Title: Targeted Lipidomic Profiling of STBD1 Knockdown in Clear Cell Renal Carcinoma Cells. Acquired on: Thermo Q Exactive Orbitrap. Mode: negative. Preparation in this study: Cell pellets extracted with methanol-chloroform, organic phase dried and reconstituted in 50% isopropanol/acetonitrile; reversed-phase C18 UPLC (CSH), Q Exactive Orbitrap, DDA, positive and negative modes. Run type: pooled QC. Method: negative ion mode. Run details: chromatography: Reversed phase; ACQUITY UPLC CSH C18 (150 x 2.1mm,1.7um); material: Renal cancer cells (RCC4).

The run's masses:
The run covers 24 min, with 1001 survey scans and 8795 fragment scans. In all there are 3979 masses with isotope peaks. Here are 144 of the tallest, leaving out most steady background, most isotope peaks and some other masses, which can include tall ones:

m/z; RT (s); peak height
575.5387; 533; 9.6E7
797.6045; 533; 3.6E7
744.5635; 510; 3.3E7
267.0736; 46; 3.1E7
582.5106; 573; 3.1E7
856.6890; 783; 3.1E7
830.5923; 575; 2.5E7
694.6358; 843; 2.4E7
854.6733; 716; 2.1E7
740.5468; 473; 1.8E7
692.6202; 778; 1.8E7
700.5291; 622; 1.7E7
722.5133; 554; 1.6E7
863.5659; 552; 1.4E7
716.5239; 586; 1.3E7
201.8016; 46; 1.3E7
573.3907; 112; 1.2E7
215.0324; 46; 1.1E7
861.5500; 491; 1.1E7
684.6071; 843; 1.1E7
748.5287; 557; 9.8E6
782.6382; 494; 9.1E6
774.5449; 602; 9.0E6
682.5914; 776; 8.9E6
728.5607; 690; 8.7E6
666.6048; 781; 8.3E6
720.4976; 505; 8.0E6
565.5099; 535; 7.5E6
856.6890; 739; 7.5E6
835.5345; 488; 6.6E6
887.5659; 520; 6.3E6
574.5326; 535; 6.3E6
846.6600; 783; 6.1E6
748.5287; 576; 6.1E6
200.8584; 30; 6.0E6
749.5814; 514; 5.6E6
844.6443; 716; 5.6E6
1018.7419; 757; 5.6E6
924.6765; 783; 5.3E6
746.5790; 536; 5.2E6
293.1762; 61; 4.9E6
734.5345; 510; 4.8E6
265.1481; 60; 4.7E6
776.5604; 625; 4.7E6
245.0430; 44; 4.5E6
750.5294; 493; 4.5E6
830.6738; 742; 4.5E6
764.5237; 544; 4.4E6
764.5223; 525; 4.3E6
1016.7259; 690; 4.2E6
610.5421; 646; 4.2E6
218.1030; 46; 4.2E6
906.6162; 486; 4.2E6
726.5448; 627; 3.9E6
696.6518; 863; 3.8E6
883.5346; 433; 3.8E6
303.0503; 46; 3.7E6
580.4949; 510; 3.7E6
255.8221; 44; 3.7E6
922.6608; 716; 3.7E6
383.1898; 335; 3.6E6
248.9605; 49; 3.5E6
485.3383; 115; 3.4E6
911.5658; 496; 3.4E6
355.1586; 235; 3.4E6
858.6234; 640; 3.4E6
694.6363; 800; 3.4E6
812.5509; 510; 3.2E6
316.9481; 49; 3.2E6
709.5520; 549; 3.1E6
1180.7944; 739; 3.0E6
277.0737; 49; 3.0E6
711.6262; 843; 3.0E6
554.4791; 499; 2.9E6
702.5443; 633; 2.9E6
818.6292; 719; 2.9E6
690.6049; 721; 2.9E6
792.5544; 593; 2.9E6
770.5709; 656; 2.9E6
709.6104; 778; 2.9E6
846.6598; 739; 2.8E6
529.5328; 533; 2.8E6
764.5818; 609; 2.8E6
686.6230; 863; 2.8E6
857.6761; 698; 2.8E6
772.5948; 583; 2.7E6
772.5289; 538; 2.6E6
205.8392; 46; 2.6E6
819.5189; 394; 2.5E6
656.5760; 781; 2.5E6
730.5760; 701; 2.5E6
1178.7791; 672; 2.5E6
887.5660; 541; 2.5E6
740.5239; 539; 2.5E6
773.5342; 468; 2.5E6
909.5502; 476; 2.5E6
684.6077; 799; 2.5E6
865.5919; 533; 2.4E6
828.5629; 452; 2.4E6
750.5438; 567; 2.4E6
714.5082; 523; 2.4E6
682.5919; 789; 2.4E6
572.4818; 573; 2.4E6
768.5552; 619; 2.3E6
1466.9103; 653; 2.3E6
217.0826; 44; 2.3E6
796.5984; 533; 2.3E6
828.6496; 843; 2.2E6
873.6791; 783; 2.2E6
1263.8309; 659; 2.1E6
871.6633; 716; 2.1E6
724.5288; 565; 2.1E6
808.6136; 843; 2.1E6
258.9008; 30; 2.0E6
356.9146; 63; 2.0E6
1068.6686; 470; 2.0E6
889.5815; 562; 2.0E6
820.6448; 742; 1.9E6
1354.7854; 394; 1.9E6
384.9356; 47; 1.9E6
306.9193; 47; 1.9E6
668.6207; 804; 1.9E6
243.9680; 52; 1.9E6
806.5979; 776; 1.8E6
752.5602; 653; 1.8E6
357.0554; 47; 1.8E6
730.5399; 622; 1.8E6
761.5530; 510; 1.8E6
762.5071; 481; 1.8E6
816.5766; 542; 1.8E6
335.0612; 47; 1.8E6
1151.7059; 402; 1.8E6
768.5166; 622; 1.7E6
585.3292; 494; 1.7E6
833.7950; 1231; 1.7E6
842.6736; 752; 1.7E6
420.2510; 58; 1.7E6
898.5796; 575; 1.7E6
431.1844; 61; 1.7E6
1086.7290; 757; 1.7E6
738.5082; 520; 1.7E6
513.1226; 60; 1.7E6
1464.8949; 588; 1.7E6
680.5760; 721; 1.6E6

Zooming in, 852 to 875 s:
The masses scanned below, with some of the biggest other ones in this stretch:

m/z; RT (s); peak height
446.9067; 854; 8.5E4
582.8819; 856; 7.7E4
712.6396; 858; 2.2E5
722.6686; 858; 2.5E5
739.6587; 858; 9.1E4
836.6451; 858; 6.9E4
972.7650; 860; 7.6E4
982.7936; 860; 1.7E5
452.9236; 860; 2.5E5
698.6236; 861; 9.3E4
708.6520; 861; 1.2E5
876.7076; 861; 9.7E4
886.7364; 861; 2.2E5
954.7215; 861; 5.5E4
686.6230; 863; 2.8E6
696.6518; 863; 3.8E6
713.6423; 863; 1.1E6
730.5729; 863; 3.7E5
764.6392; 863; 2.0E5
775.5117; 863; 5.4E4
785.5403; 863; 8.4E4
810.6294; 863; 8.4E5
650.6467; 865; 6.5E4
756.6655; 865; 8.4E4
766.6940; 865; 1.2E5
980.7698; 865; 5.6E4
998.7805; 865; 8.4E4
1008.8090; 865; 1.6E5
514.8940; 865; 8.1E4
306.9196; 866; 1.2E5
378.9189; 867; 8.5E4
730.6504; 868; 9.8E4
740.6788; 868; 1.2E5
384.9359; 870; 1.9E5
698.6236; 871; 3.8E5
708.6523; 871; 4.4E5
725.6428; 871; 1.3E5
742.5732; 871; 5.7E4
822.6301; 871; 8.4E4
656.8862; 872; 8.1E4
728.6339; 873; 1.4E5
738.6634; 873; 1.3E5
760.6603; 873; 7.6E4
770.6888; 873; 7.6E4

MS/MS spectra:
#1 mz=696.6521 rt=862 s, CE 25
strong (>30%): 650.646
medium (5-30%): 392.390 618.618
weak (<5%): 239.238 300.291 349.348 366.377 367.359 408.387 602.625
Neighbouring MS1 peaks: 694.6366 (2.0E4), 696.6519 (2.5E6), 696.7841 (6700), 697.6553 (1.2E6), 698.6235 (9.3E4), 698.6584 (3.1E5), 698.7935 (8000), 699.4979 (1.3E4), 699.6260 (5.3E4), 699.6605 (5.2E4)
[M+HCOO]- of Cer 42:0;O2, C42H85NO3; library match, given at the level the spectrum supports. Sum composition; the individual chains are not resolved. Belongs to ceramide.
Annotated peaks:
  239.238 = C16H31O-
  349.348 = C24H45O-
  392.390 = C26H50NO-
  618.618 = C41H80NO2-
  650.646 = C42H84NO3-

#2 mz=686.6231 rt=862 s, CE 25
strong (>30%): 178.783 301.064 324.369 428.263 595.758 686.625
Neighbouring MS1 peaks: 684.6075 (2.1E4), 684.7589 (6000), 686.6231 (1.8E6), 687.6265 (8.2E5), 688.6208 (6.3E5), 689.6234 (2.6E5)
Appears at about the same time as scan 1, and the two masses fit one molecule, C42H85NO3, as [M+HCOO]- there and [M+Cl]- here. The ion is then C42H85ClNO3-.

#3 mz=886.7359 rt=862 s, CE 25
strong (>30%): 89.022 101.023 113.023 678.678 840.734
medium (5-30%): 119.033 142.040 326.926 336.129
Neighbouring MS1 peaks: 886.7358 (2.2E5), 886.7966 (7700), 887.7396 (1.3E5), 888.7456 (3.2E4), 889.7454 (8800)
Best ion formula, uncertain: C51H100NO10-.

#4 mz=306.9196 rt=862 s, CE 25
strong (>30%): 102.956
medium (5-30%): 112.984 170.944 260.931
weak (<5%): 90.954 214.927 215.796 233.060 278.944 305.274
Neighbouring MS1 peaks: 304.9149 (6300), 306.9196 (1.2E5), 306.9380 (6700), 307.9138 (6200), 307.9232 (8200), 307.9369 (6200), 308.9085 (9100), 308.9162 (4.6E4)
Likely inorganic or metal-containing ion. (p = 0.80)

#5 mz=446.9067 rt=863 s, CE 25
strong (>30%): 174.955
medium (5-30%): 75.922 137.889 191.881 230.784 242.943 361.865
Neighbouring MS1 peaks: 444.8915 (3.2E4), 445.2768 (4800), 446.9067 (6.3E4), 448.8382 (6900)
Likely inorganic or metal-containing ion. (p = 0.65)

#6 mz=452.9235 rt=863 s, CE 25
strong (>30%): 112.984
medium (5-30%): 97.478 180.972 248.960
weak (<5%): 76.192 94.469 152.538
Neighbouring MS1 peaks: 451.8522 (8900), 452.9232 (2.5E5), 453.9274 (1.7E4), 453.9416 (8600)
Likely inorganic or metal-containing ion. (p = 0.80)

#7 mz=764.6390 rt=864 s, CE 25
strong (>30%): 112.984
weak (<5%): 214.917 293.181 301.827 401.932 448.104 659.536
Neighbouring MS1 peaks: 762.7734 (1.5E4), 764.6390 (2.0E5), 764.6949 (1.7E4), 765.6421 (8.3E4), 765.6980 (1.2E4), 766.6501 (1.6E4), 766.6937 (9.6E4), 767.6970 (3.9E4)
Elutes with scan 1, and the two masses fit one molecule, C42H85NO3, as [M+HCOO]- there and [M+HCOO+HCOONa]- here. So this ion is probably C44H87NNaO7-.

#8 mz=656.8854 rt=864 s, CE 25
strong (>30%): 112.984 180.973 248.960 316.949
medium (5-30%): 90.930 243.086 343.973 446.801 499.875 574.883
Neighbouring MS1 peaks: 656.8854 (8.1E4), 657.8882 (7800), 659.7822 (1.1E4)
Likely inorganic or metal-containing ion. (p = 0.80)

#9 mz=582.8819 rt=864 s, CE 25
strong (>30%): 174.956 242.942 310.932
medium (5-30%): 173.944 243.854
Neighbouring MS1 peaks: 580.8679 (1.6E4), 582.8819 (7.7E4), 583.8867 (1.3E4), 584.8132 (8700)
Likely inorganic or metal-containing ion. (p = 0.65)

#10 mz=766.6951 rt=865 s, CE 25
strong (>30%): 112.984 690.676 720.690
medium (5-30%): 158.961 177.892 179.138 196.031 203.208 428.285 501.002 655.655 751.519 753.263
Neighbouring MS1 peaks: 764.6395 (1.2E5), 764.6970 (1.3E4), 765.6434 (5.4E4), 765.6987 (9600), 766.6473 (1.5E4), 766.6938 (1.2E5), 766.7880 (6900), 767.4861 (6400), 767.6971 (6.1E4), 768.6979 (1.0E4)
Ion formula C47H92NO6-; adduct and structure open. A better scan would help confirm this.

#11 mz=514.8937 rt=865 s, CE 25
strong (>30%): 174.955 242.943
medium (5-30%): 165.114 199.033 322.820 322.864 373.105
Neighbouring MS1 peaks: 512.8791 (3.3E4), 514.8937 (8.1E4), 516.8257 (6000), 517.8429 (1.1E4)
Likely inorganic or metal-containing ion. (p = 0.65)

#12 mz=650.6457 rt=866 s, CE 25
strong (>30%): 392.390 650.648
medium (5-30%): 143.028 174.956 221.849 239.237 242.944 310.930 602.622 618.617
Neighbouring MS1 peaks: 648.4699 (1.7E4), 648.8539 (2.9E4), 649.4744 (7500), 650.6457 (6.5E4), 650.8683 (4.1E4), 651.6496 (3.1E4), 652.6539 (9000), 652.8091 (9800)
Comes out with scan 1, and the two masses fit one molecule, C42H85NO3, as [M+HCOO]- there and [M-H]- here. Probably Cer 42:0;O2, C42H85NO3, as [M-H]-.

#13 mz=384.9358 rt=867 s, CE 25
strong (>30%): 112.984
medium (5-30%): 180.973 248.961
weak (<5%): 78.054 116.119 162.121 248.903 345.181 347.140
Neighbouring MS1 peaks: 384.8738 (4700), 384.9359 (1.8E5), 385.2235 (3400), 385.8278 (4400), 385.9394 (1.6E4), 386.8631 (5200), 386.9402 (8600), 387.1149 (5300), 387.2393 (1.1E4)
Probably not a sample metabolite as such: salt cluster ion, C6O6F9Na2-. (p = 0.96)

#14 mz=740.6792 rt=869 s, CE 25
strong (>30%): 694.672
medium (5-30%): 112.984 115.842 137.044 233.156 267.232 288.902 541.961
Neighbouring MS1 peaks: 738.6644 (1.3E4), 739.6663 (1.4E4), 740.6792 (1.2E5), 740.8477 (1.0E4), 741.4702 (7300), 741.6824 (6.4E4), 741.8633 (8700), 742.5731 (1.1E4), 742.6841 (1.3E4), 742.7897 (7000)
Best ion formula, uncertain: C45H90NO6-. (p = 0.73). Likely class: Sphingolipids.
Annotated peaks:
  267.232 = C17H31O2-
  694.672 = C44H88NO4-

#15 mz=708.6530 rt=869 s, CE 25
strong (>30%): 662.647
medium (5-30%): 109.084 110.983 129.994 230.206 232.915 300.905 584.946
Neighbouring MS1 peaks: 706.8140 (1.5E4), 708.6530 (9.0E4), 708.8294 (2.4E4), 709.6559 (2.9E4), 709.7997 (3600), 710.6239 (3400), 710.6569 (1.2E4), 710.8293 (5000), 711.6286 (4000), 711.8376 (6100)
Ion formula C44H86NO5-; adduct and structure open. (p = 0.92). Likely class: Sphingolipids.
Annotated peaks:
  662.647 = C43H84NO3-

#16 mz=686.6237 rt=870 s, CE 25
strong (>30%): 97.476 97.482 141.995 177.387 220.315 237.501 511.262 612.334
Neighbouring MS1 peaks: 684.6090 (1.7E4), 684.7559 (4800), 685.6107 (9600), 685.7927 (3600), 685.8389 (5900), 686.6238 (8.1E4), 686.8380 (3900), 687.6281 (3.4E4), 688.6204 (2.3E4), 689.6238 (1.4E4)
Appears at about the same time as scan 1, and together they fit one molecule, C42H85NO3, as [M+HCOO]- there and [M+Cl]- here. That would make the ion C42H85ClNO3-.

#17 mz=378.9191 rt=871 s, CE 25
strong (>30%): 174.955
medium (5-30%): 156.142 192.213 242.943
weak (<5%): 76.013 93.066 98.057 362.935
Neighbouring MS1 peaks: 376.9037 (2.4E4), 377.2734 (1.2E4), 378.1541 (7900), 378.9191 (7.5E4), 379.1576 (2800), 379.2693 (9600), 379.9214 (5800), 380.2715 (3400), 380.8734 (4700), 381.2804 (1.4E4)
Likely inorganic or metal-containing ion. (p = 0.65)

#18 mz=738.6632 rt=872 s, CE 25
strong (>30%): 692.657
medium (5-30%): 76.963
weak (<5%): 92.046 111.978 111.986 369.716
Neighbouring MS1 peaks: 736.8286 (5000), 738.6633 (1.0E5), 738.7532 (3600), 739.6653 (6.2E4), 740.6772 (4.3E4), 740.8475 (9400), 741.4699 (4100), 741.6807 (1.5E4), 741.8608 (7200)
Best ion formula, uncertain: C45H88NO6-. (p = 0.59).
Annotated peaks:
  692.657 = C44H86NO4-

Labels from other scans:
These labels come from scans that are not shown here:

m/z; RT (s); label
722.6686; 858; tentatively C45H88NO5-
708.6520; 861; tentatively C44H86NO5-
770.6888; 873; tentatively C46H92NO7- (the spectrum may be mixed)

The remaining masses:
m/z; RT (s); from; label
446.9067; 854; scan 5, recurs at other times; probably an inorganic or metal-containing ion (perhaps background, or a peak's tail)
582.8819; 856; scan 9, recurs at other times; probably an inorganic or metal-containing ion (perhaps background, or a peak's tail)
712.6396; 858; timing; probably [M+Cl]- of the molecule that gives 722.6686 (tentatively C44H87NO3)
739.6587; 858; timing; probably [M+NO3]- of the molecule that gives 722.6686 (tentatively C44H87NO3)
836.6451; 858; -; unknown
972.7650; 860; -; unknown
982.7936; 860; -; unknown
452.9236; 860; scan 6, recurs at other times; probably an inorganic or metal-containing ion (perhaps background, or a peak's tail)
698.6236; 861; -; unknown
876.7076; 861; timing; probably [M+Cl]- of the molecule that gives 886.7364 (tentatively C50H99NO8)
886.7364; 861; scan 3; tentatively C51H100NO10-, which with 876.7076 and 954.7215 fits [M+HCOO]- of C50H99NO8
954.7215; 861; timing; probably [M+HCOO+HCOONa]- of the molecule that gives 886.7364 (tentatively C50H99NO8)
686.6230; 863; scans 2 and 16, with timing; probably [M+Cl]- of the molecule that gives 696.6518 (putatively Cer 42:0;O2)
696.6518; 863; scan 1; putatively Cer 42:0;O2, C42H85NO3 [M+HCOO]-
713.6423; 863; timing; probably [M+NO3]- of the molecule that gives 696.6518 (putatively Cer 42:0;O2)
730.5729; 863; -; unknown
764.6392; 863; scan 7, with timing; probably [M+HCOO+HCOONa]- of the molecule that gives 696.6518 (putatively Cer 42:0;O2)
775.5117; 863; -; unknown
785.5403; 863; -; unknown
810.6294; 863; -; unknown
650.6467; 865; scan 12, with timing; probably [M-H]- of the molecule that gives 696.6518 (putatively Cer 42:0;O2)
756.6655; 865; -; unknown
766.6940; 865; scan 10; probably C47H92NO6-
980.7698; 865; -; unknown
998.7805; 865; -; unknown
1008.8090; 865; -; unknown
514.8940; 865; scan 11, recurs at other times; probably an inorganic or metal-containing ion (perhaps background, or a peak's tail)
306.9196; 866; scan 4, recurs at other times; probably an inorganic or metal-containing ion (perhaps background, or a peak's tail)
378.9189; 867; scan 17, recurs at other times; probably an inorganic or metal-containing ion (perhaps background, or a peak's tail)
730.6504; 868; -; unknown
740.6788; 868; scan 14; tentatively C45H90NO6-
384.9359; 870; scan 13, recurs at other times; probably a salt cluster ion (perhaps background, or a peak's tail)
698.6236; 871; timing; probably [M+Cl]- of the molecule that gives 708.6523 (C43H85NO3)
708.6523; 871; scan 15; C44H86NO5-, which with 698.6236 and 725.6428 fits [M+HCOO]- of C43H85NO3
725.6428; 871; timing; probably [M+NO3]- of the molecule that gives 708.6523 (C43H85NO3)
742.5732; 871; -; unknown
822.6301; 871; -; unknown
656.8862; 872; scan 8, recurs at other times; probably an inorganic or metal-containing ion (perhaps background, or a peak's tail)
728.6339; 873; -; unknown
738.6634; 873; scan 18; tentatively C45H88NO6-
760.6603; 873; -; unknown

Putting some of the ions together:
- At 858 s, 3 masses probably come from one molecule, C44H87NO3: 722.6686 [M+HCOO]-, 712.6396 [M+Cl]- and 739.6587 [M+NO3]-.
- At 861 s, 3 masses probably come from one molecule, C50H99NO8: 886.7364 [M+HCOO]-, 876.7076 [M+Cl]- and 954.7215 [M+HCOO+HCOONa]-.
- At 863 s, 5 masses probably come from one molecule, putatively Cer 42:0;O2 (C42H85NO3): 696.6518 [M+HCOO]-, 650.6467 [M-H]-, 686.6230 [M+Cl]-, 713.6423 [M+NO3]- and 764.6392 [M+HCOO+HCOONa]-.
- At 871 s, 3 masses probably come from one molecule, C43H85NO3: 708.6523 [M+HCOO]-, 698.6236 [M+Cl]- and 725.6428 [M+NO3]-.